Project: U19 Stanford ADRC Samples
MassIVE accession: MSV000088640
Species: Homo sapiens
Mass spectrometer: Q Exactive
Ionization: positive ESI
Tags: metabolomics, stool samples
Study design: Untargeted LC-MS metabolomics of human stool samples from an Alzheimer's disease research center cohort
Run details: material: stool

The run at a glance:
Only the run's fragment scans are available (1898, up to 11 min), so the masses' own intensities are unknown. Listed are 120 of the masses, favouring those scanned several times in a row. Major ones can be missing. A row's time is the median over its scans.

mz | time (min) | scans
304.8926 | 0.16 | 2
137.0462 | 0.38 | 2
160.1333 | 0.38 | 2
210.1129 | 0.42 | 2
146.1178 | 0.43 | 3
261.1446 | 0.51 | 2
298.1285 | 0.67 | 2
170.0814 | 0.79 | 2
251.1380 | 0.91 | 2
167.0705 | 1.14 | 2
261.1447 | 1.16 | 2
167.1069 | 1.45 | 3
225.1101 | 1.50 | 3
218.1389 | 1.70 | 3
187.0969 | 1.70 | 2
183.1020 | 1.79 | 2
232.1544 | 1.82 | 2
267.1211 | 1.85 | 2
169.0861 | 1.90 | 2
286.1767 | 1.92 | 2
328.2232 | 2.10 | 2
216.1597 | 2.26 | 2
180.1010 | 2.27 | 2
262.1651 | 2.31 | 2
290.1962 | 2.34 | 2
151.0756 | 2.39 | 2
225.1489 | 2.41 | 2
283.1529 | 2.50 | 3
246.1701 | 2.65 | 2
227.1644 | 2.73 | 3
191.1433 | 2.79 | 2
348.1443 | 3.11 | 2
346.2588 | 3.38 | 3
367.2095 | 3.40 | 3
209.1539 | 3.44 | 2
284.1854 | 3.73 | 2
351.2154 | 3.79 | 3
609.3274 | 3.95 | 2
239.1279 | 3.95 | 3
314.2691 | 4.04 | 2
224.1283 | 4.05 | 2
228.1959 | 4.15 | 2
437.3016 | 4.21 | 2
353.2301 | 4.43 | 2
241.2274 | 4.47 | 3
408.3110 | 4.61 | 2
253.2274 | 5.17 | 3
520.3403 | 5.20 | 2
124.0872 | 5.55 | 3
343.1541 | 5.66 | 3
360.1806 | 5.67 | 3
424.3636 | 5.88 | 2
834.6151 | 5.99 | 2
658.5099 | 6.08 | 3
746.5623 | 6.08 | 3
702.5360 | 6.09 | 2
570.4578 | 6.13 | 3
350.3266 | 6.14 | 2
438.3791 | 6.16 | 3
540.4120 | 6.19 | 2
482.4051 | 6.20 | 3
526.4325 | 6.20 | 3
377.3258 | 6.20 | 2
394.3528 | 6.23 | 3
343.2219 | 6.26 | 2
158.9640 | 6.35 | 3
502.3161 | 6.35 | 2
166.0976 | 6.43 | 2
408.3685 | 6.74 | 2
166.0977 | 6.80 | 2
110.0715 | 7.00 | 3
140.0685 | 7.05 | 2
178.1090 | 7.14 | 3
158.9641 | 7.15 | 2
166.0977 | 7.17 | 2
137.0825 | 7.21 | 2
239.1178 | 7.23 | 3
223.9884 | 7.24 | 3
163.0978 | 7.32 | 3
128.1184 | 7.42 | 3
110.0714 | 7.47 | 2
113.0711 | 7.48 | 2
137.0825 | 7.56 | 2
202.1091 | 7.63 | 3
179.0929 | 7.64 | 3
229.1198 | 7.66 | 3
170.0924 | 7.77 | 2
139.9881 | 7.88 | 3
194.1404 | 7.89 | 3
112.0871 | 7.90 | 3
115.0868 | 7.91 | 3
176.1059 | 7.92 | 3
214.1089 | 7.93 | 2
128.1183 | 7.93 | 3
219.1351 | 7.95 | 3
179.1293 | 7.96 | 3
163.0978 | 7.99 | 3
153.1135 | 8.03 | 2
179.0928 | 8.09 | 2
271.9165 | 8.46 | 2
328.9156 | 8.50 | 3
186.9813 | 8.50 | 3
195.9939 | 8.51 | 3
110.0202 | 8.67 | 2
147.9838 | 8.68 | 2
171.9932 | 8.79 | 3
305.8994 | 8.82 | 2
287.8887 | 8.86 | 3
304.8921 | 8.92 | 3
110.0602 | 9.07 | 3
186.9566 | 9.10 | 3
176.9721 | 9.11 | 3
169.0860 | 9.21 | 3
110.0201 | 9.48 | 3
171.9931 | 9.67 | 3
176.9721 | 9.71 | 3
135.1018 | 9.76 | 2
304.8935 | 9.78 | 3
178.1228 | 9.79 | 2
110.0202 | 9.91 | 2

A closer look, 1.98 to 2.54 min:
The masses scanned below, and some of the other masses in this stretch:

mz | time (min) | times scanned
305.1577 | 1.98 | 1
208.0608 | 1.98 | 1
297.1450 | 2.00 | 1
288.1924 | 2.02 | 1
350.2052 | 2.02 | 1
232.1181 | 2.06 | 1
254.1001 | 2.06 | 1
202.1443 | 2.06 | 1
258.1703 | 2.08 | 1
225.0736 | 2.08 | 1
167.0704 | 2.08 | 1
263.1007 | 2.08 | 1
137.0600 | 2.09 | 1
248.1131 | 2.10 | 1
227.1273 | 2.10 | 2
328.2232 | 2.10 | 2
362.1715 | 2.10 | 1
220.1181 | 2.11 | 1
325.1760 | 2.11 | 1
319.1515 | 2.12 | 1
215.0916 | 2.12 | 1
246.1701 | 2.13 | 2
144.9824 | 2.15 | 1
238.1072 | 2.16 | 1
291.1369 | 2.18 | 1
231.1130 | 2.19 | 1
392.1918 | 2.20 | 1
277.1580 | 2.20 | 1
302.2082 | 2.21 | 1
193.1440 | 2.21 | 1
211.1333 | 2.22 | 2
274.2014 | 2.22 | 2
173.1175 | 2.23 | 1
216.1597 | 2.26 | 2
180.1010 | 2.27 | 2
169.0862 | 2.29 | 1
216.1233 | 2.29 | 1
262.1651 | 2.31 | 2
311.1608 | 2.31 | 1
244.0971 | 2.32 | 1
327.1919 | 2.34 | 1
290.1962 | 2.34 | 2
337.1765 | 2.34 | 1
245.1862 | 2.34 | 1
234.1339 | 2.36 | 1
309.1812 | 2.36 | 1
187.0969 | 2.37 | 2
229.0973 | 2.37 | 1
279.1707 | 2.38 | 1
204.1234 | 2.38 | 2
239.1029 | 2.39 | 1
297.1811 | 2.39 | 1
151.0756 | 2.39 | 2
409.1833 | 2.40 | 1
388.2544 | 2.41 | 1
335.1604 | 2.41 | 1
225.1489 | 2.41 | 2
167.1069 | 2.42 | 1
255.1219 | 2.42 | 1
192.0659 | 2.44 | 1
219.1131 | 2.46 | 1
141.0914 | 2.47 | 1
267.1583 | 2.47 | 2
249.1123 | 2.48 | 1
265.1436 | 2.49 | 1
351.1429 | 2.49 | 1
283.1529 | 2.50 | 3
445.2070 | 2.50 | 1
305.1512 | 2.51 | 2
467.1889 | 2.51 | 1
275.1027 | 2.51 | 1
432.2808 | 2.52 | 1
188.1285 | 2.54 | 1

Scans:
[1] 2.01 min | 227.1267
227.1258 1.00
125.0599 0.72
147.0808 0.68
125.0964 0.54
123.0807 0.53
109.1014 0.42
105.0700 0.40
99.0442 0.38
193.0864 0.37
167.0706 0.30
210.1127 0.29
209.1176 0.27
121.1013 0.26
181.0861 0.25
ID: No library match. Formula: undetermined. Precursor loses C2H6O to 181.0861. Low-mass fragments fit 125.0964 C8H13O+, 125.0599 C7H9O2+, 123.0807 C8H11O+, 121.1013 C9H13+, 109.1014 C8H13+, 105.0700 C8H9+.

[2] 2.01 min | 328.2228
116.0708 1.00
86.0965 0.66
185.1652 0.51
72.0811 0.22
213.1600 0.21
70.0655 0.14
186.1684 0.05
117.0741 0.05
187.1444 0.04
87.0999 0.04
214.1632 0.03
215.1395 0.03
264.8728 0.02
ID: Likely formula C16H29N3O4 ([M+H]+, ion C16H30N3O4+). Class: Carboxylic acids and derivatives.
Possible structures for C16H29N3O4 [M+H]+ (probability): Ile-Val-Pro, CCC(C)C(N)C(=O)NC(C(=O)N1CCCC1C(=O)O)C(C)C: 0.10 | Val-Ile-Pro, CCC(C)C(NC(=O)C(N)C(C)C)C(=O)N1CCCC1C(=O)O: 0.08 | Leu-Val-Pro, CC(C)CC(N)C(=O)NC(C(=O)N1CCCC1C(=O)O)C(C)C: 0.06 | Val-Leu-Pro, CC(C)CC(NC(=O)C(N)C(C)C)C(=O)N1CCCC1C(=O)O: 0.04 | none of these: 0.72
Peak assignments: 213.1600 C11H21N2O2+ | 187.1444 C9H19N2O2+ | 185.1652 C10H21N2O+ | 116.0708 C5H10NO2+ | 86.0965 C5H12N+ | 72.0811 C4H10N+ | 70.0655 C4H8N+

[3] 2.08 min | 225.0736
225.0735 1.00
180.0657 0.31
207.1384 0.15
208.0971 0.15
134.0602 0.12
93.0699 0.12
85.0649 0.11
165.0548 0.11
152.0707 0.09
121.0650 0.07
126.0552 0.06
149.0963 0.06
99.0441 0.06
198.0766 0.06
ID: Likely formula C9H14O5 ([M+Na]+, ion C9H14NaO5+).

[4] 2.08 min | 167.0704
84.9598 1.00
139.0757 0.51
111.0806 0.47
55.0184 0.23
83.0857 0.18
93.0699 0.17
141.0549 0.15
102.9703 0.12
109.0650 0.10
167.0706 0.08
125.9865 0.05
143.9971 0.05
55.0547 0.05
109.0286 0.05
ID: The ion is C9H11O3+.
Peak assignments: 167.0706 C9H11O3+ precursor | 141.0549 C7H9O3+ loss of C2H2 | 139.0757 C8H11O2+ loss of CO | 111.0806 C7H11O+ loss of C2O2 | 109.0650 C7H9O+ loss of C2H2O2 | 109.0286 C6H5O2+ loss of C3H6O | 93.0699 C7H9+ loss of C2H2O3 | 83.0857 C6H11+ loss of C3O3 | 55.0547 C4H7+ | 55.0184 C3H3O+

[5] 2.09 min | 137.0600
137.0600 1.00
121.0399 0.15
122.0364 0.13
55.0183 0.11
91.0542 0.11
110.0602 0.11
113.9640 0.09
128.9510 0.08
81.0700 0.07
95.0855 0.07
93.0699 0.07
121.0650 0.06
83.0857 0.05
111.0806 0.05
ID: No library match. Formula: undetermined. Precursor loses CO2 to 93.0699, CH2O2 to 91.0542. Low-mass fragments fit 121.0650 C8H9O+, 93.0699 C7H9+, 91.0542 C7H7+, 81.0700 C6H9+, 55.0183 C3H3O+.

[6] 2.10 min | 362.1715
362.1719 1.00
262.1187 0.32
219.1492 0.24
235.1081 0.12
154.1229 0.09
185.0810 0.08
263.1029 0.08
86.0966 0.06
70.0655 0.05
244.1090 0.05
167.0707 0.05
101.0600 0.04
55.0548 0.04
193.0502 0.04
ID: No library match. Candidate ion formulas, none certain: C18H24N3O5+, score 0.64. If right, neutral C18H23N3O5, [M+H]+. Under C18H24N3O5+: fragments: 263.1029 C13H15N2O4+, 262.1187 C13H16N3O3+, 244.1090 C13H14N3O2+, 235.1081 C12H15N2O3+, 219.1492 C13H19N2O+, 193.0502 C10H9O4+, 185.0810 C9H13O4+, 167.0707 C9H11O3+, 154.1229 C9H16NO+, 101.0600 C5H9O2+, 86.0966 C5H12N+, 70.0655 C4H8N+, 55.0548 C4H7+.

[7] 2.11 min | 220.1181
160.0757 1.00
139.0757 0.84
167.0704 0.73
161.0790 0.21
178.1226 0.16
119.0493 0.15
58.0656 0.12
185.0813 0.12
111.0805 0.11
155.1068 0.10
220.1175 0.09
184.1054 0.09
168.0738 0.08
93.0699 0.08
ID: Elutes with scan 3, and together they fit one molecule, C9H14O5, as [M+Na]+ there and [M+NH4]+ here. That would make the ion C9H18NO5+.
Peak assignments: 220.1175 C9H18NO5+ precursor | 185.0813 C9H13O4+ loss of H2O + NH3 | 167.0704 C9H11O3+ loss of 2 H2O + NH3 | 139.0757 C8H11O2+ | 119.0493 C8H7O+ | 111.0805 C7H11O+ | 93.0699 C7H9+

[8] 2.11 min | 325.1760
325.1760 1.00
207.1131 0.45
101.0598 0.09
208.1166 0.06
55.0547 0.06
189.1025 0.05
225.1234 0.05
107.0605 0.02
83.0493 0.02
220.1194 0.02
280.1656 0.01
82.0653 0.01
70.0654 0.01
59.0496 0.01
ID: Best ion formula, uncertain: C16H25N2O5+. This scan alone may not settle the call.
Peak assignments: 325.1760 C16H25N2O5+ precursor | 225.1234 C11H17N2O3+ | 207.1131 C11H15N2O2+ | 189.1025 C11H13N2O+ | 107.0605 C6H7N2+ | 101.0598 C5H9O2+ | 83.0493 C5H7O+ | 55.0547 C4H7+

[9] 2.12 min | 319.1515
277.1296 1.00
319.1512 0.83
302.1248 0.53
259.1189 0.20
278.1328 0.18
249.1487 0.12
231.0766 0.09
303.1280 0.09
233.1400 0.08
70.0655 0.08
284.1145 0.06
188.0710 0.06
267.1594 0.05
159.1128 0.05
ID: Best ion formula, uncertain: C14H19N6O3+. This scan alone may not settle the call.
Peak assignments: 319.1512 C14H19N6O3+ precursor | 302.1248 C14H16N5O3+ loss of NH3 | 284.1145 C14H14N5O2+ loss of H2O + NH3 | 277.1296 C13H17N4O3+ loss of CH2N2 | 259.1189 C13H15N4O2+ loss of CH4N2O | 249.1487 C13H19N3O2+• | 233.1400 C12H17N4O+ loss of C2H2N2O2 | 231.0766 C12H11N2O3+ loss of C2H8N4 | 188.0710 C11H10NO2+ | 159.1128 C7H15N2O2+ | 70.0655 C4H8N+

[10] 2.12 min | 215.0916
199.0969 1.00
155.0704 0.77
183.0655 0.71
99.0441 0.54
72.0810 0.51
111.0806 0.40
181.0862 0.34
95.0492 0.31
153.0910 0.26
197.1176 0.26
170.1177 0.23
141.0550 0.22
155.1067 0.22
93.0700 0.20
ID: Likely formula C10H14O5 ([M+H]+, ion C10H15O5+).
Peak assignments: 183.0655 C9H11O4+ loss of CH4O | 155.0704 C8H11O3+ loss of C2H4O2 | 153.0910 C9H13O2+ loss of CH2O3 | 141.0550 C7H9O3+ loss of C3H6O2 | 111.0806 C7H11O+ | 99.0441 C5H7O2+ | 95.0492 C6H7O+ | 93.0700 C7H9+

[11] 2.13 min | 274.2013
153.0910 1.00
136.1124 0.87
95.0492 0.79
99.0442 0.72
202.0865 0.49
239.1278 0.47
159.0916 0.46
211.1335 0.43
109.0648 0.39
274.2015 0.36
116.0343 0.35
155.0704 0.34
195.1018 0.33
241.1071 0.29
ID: Best ion formula, uncertain: C14H28NO4+.
Peak assignments: 274.2015 C14H28NO4+ precursor | 211.1335 C12H19O3+ | 136.1124 C9H14N+ | 116.0343 C4H6NO3+ | 109.0648 C7H9O+ | 99.0442 C5H7O2+ | 95.0492 C6H7O+

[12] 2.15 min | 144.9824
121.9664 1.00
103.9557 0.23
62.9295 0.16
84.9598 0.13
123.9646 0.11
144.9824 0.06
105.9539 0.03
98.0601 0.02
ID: Reads as inorganic or metal-containing ion.

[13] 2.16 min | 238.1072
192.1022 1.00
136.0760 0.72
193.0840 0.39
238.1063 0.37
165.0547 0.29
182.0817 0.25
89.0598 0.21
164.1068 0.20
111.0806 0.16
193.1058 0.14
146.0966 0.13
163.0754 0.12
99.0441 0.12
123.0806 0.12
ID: Likely 3-(4-hydroxyphenyl)-2-(propanoylamino)propanoic acid, CCC(=O)NC(Cc1ccc(O)cc1)C(=O)O (C12H15NO4, [M+H]+). Class: Carboxylic acids and derivatives.
Possible structures for C12H15NO4 [M+H]+ (probability): 3-(4-hydroxyphenyl)-2-(propanoylamino)propanoic acid, CCC(=O)NC(Cc1ccc(O)cc1)C(=O)O: 0.75 | [2-(4-hydroxyphenyl)-1-(propanoylamino)ethyl] formate, CCC(=O)NC(Cc1ccc(O)cc1)OC=O: 0.04 | none of these: 0.21
Peak assignments: 238.1063 C12H16NO4+ precursor | 192.1022 C11H14NO2+ loss of CH2O2 | 182.0817 C9H12NO3+ (*NC(Cc1ccc(O)cc1)C(=O)O) | 165.0547 C9H9O3+ (*C(Cc1ccc(O)cc1)C(=O)O) | 164.1068 C10H14NO+ loss of C2H2O3 | 163.0754 C10H11O2+ loss of C2H5NO2 | 146.0966 C10H12N+ loss of C2H4O4 | 136.0760 C8H10NO+ tyrosine immonium | 123.0806 C8H11O+ | 111.0806 C7H11O+ | 99.0441 C5H7O2+ | 89.0598 C4H9O2+

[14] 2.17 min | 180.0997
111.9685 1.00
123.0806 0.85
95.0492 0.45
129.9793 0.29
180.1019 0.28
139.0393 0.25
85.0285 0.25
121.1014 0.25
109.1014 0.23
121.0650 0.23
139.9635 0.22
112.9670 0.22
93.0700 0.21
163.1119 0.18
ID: The ion is C8H15NNaO2+. Another ion of the same compound would help confirm this.

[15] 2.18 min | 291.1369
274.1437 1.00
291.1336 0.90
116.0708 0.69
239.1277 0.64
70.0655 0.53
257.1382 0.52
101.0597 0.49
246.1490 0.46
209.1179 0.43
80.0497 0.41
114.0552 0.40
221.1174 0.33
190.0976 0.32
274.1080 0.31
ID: Best ion formula, uncertain: C15H19N2O4+.
Peak assignments: 291.1336 C15H19N2O4+ precursor | 274.1080 C15H16NO4+ loss of NH3 | 221.1174 C13H17O3+ loss of C2H2N2O | 209.1179 C12H17O3+ loss of C3H2N2O | 116.0708 C5H10NO2+ | 114.0552 C5H8NO2+ | 101.0597 C5H9O2+ | 80.0497 C5H6N+ | 70.0655 C4H8N+

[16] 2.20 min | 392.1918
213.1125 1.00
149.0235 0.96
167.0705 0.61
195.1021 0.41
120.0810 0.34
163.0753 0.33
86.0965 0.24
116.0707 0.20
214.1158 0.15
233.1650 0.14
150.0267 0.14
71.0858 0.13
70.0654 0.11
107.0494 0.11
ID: The ion is C17H30NO9+.
Peak assignments: 213.1125 C11H17O4+ | 195.1021 C11H15O3+ | 167.0705 C9H11O3+ | 163.0753 C10H11O2+ | 149.0235 C8H5O3+ | 107.0494 C7H7O+ | 71.0858 C5H11+

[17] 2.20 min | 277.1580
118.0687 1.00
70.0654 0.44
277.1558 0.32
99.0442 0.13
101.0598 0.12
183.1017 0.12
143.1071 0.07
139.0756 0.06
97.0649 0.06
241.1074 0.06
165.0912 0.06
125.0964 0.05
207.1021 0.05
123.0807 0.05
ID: Likely formula C12H24N2O3S ([M+H]+, ion C12H25N2O3S+). Class: Carboxylic acids and derivatives. This scan alone may not settle the call.
Peak assignments: 277.1558 C12H25N2O3S+ precursor | 183.1017 C10H15O3+ | 165.0912 C10H13O2+ | 143.1071 C8H15O2+ | 139.0756 C8H11O2+ | 125.0964 C8H13O+ | 123.0807 C8H11O+ | 118.0687 C5H12NS+ | 101.0598 C5H9O2+ | 99.0442 C5H7O2+ | 97.0649 C6H9O+ | 70.0654 C4H8N+

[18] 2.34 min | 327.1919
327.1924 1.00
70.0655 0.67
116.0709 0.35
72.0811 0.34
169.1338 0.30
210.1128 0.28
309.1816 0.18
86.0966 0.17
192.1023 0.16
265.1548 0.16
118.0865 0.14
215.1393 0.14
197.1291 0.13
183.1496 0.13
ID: Likely formula C16H26N2O5 ([M+H]+, ion C16H27N2O5+). Class: Carboxylic acids and derivatives.
Peak assignments: 327.1924 C16H27N2O5+ precursor | 309.1816 C16H25N2O4+ loss of H2O | 265.1548 C14H21N2O3+ loss of C2H6O2 | 215.1393 C10H19N2O3+ | 210.1128 C11H16NO3+ | 197.1291 C10H17N2O2+ | 192.1023 C11H14NO2+ | 183.1496 C10H19N2O+ | 169.1338 C9H17N2O+ | 118.0865 C5H12NO2+ | 116.0709 C5H10NO2+ | 86.0966 C5H12N+ | 72.0811 C4H10N+ | 70.0655 C4H8N+

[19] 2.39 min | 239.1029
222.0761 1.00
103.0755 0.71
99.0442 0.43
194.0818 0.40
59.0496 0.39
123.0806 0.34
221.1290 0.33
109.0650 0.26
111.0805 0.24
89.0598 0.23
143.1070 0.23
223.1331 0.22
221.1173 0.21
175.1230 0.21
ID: The ion is C11H15N2O4+.
Peak assignments: 222.0761 C11H12NO4+ loss of NH3 | 194.0818 C10H12NO3+ loss of CH3NO | 143.1070 C8H15O2+ loss of C3N2O2 | 123.0806 C8H11O+ | 111.0805 C7H11O+ | 109.0650 C7H9O+ | 103.0755 C5H11O2+ | 99.0442 C5H7O2+ | 89.0598 C4H9O2+ | 59.0496 C3H7O+

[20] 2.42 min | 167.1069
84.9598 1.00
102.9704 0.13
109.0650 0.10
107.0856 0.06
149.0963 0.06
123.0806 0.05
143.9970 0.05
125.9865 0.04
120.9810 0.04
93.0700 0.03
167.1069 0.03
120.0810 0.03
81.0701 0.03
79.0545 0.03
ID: Likely formula C10H14O2 ([M+H]+, ion C10H15O2+). Some main peaks are unassigned, so the spectrum may be mixed.

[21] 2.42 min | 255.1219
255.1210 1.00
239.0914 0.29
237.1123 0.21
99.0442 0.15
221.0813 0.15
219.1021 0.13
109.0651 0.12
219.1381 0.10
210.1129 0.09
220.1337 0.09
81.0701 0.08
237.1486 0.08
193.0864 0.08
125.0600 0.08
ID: Best ion formula, uncertain: C11H20NaO5+. This spectrum alone may not be enough to confirm it.
Peak assignments: 255.1210 C11H20NaO5+ precursor | 125.0600 C7H9O2+ | 109.0651 C7H9O+ | 99.0442 C5H7O2+ | 81.0701 C6H9+

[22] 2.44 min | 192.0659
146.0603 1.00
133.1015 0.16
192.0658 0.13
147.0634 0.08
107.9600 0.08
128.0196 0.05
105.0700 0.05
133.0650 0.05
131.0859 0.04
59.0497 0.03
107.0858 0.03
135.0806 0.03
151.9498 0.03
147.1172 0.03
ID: Likely formula C10H9NO3 ([M+H]+, ion C10H10NO3+).
Possible structures for C10H9NO3 [M+H]+ (probability): 5-hydroxyindole-3-acetic acid, O=C(O)Cc1c[nH]c2ccc(O)cc12: 0.41 | (2-oxo-2,3-dihydro-1H-indol-3-yl)acetic acid, O=C(O)CC1C(O)=Nc2ccccc21: 0.12 | none of these: 0.47
Peak assignments: 192.0658 C10H10NO3+ precursor | 146.0603 C9H8NO+ loss of CH2O2 | 133.0650 C9H9O+ loss of CHNO2 | 105.0700 C8H9+ loss of C2HNO3

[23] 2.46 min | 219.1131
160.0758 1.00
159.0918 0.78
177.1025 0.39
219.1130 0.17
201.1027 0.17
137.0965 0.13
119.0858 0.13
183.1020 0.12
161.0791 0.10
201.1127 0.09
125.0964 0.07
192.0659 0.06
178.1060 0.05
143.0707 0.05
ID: Likely formula C12H14N2O2 ([M+H]+, ion C12H15N2O2+). Class: Indoles and derivatives.
Possible structures for C12H14N2O2 [M+H]+ (probability): N-Acetylserotonin, CC(=O)NCCc1c[nH]c2ccc(O)cc12: 0.22 | CC(=O)N1c2ccccc2C2(O)CCNC12: 0.05 | N-[2-(2-oxo-1,3-dihydroindol-3-yl)ethyl]acetamide, CC(=O)NCCC1C(=O)Nc2ccccc21: 0.05 | 3a-acetoxyl-1,2,3,3a,8,8a-hexahydropyrrolo-[2,3-b]indol, CC(=O)OC12CCNC1Nc1ccccc12: 0.04 | none of these: 0.64
Peak assignments: 219.1130 C12H15N2O2+ precursor | 201.1027 C12H13N2O+ loss of H2O | 177.1025 C10H13N2O+ loss of C2H2O | 160.0758 C10H10NO+ loss of C2H5NO | 159.0918 C10H11N2+ loss of C2H4O2 | 137.0965 C9H13O+ loss of C3H2N2O | 125.0964 C8H13O+ loss of C4H2N2O | 119.0858 C9H11+

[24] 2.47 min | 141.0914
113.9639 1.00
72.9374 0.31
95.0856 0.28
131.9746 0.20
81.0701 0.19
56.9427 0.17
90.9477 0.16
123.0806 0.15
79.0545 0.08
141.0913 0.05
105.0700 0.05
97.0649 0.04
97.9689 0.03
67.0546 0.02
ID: Likely formula C8H12O2 ([M+H]+, ion C8H13O2+). Some main peaks are unassigned, so the spectrum may be mixed.

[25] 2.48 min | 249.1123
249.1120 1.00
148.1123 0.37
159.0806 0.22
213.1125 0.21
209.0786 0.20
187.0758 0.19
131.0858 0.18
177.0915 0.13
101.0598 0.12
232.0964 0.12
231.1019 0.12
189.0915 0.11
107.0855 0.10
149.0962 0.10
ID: The ion is C14H17O4+.
Peak assignments: 249.1120 C14H17O4+ precursor | 231.1019 C14H15O3+ loss of H2O | 189.0915 C12H13O2+ loss of C2H4O2 | 187.0758 C12H11O2+ loss of C2H6O2 | 177.0915 C11H13O2+ loss of C3H4O2 | 159.0806 C11H11O+ loss of C3H6O3 | 149.0962 C10H13O+ | 131.0858 C10H11+ | 107.0855 C8H11+ | 101.0598 C5H9O2+

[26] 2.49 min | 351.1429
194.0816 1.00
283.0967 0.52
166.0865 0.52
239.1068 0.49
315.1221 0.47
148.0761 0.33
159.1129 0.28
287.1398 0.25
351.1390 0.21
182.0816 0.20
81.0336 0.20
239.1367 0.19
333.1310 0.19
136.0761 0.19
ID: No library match. Formula: undetermined. Precursor loses 2 H2O to 315.1221. Low-mass fragments fit 136.0761 C8H10NO+.

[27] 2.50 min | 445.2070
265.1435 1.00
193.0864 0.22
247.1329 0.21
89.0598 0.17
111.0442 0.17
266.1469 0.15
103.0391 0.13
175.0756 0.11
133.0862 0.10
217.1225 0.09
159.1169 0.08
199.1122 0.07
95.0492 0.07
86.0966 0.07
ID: C21H32O10, [M+H]+: C1(O)C(O)C(CO)OC(OC2CC3(C)COC(C)(C2)C3(O)C=CC(C)=CC(=O)O)C1O or an isomer (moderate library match). Compound class: Lipids and lipid-like molecules / Prenol lipids.
Peak assignments: 265.1435 C15H21O4+ | 247.1329 C15H19O3+ | 217.1225 C14H17O2+ | 199.1122 C14H15O+ | 193.0864 C11H13O3+ | 175.0756 C11H11O2+ | 159.1169 C12H15+ | 111.0442 C6H7O2+ | 95.0492 C6H7O+

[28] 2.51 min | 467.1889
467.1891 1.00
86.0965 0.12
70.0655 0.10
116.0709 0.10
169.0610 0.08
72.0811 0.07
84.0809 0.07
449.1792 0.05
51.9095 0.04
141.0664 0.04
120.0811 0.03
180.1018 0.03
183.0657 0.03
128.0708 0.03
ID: Elutes with scan 27, and the two masses fit one molecule, C21H32O10, as [M+H]+ there and [M+Na]+ here. Without that clue: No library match. Candidate ion formulas, none certain: C18H31N2O12+, score 0.56; C19H27N6O8+, score 0.09. If right, neutral C18H30N2O12, [M+H]+. Under C18H31N2O12+: peaks explained: 449.1792 C18H29N2O11+, 183.0657 C9H11O4+, 180.1018 C10H14NO2+, 169.0610 C7H9N2O3+, 141.0664 C6H9N2O2+, 128.0708 C6H10NO2+, 120.0811 C8H10N+, 116.0709 C5H10NO2+, 86.0965 C5H12N+, 84.0809 C5H10N+, 72.0811 C4H10N+, 70.0655 C4H8N+. Precursor loses H2O to 449.1792.

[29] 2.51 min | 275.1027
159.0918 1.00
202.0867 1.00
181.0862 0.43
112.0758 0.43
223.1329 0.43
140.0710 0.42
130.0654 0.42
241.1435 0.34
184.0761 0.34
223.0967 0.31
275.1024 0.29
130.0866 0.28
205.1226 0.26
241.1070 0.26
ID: Formula C14H14N2O4 ([M+H]+), rings plus double bonds: 9. No structure assigned.
Peak assignments: 275.1024 C14H15N2O4+ precursor | 202.0867 C12H12NO2+ loss of C2H3NO2 | 184.0761 C12H10NO+ loss of C2H5NO3 | 181.0862 C10H13O3+ loss of C4H2N2O | 159.0918 C10H11N2+ | 140.0710 C7H10NO2+ | 130.0654 C9H8N+ | 112.0758 C6H10NO+

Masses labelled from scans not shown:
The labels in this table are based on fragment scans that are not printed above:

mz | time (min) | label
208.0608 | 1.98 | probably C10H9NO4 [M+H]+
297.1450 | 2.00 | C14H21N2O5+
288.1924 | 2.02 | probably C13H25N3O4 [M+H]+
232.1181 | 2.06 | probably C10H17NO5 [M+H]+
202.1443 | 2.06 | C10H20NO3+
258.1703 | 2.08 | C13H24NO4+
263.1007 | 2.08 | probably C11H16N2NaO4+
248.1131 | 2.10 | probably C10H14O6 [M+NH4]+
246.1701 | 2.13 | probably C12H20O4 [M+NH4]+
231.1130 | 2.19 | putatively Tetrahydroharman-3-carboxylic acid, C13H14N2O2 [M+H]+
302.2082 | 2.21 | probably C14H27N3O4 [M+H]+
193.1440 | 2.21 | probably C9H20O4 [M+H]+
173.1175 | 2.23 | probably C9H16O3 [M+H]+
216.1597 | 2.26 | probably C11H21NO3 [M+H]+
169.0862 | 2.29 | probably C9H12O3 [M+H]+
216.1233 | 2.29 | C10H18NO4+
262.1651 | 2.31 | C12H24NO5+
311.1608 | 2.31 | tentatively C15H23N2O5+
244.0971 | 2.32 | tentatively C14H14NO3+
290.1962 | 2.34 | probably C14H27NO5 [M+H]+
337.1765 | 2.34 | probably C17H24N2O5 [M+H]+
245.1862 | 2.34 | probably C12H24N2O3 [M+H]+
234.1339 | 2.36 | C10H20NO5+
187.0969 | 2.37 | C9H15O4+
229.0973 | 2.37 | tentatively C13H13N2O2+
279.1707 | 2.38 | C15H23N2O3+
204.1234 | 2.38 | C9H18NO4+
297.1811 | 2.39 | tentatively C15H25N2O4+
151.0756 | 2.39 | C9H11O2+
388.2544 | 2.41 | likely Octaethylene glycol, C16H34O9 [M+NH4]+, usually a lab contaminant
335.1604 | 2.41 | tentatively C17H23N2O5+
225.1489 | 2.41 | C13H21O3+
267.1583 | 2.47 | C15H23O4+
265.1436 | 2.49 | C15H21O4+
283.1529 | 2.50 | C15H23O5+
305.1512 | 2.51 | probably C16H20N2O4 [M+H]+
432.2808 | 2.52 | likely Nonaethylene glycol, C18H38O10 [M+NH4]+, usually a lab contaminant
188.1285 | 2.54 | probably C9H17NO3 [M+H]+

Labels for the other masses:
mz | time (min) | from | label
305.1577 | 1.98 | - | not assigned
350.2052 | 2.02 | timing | probably [M+Na]+ of the molecule that gives 328.2232 (C16H29N3O4)
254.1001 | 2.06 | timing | probably [M+Na]+ of the molecule that gives 232.1181 (C10H17NO5)
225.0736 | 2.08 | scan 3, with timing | probably [M+Na]+ of the molecule that gives 220.1181 (C9H14O5)
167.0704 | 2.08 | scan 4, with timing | probably [M+H-2H2O]+ of the molecule that gives 220.1181 (C9H14O5)
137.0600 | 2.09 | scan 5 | not assigned
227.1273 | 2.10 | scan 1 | not assigned
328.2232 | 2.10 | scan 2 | probably C16H29N3O4 [M+H]+
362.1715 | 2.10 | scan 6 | not assigned
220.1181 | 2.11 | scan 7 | probably C9H14O5 [M+NH4]+
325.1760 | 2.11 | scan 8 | tentatively C16H25N2O5+
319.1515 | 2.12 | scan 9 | tentatively C14H19N6O3+
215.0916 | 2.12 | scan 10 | probably C10H14O5 [M+H]+
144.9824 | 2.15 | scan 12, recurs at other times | probably an inorganic or metal-containing ion (perhaps background, or a peak's tail)
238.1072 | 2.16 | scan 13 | likely 3-(4-hydroxyphenyl)-2-(propanoylamino)propanoic acid, C12H15NO4 [M+H]+
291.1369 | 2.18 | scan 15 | tentatively C15H19N2O4+
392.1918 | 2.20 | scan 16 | C17H30NO9+
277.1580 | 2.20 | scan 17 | probably C12H24N2O3S [M+H]+
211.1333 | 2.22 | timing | probably [M+H-H2O]+ of the molecule that gives 246.1701 (C12H20O4)
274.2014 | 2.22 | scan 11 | tentatively C14H28NO4+
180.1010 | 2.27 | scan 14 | probably C8H15NNaO2+
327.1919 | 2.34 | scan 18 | probably C16H26N2O5 [M+H]+
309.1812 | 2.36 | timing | probably [M+H-H2O]+ of the molecule that gives 327.1919 (C16H26N2O5)
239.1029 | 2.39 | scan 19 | C11H15N2O4+
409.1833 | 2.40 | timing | probably [M+K]+ of the molecule that gives 388.2544 (likely Octaethylene glycol), usually a lab contaminant
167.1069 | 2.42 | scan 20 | probably C10H14O2 [M+H]+ (the spectrum may be mixed)
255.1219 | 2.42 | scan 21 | tentatively C11H20NaO5+
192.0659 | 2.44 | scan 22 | probably C10H9NO3 [M+H]+
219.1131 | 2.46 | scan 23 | probably C12H14N2O2 [M+H]+
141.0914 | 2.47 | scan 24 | probably C8H12O2 [M+H]+ (the spectrum may be mixed)
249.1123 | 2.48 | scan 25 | C14H17O4+
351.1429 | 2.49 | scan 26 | not assigned
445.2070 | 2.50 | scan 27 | tentatively CC(C=CC1(O)C2(C)COC1(C)CC(OC1OC(CO)C(O)C(O)C1O)C2)=CC(=O)O or an isomer, C21H32O10 [M+H]+
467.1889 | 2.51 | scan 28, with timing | probably [M+Na]+ of the molecule that gives 445.2070 (C21H32O10)
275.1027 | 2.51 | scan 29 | probably C14H14N2O4 [M+H]+

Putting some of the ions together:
- At 2.06 min, 2 masses probably come from one molecule, C10H17NO5: 232.1181 [M+H]+ and 254.1001 [M+Na]+.
- At 2.10 min, 2 masses probably come from one molecule, C16H29N3O4: 328.2232 [M+H]+ and 350.2052 [M+Na]+.
- At 2.11 min, 3 masses probably come from one molecule, C9H14O5: 220.1181 [M+NH4]+, 225.0736 [M+Na]+ and 167.0704 [M+H-2H2O]+.
- At 2.13 min, 2 masses probably come from one molecule, C12H20O4: 246.1701 [M+NH4]+ and 211.1333 [M+H-H2O]+.
- At 2.34 min, 2 masses probably come from one molecule, C16H26N2O5: 327.1919 [M+H]+ and 309.1812 [M+H-H2O]+.
- At 2.41 min, 2 masses probably come from one molecule, likely Octaethylene glycol (C16H34O9), usually a lab contaminant: 388.2544 [M+NH4]+ and 409.1833 [M+K]+.
- At 2.50 min, 2 masses probably come from one molecule, tentatively CC(C=CC1(O)C2(C)COC1(C)CC(OC1OC(CO)C(O)C(O)C1O)C2)=CC(=O)O or an isomer (C21H32O10): 445.2070 [M+H]+ and 467.1889 [M+Na]+.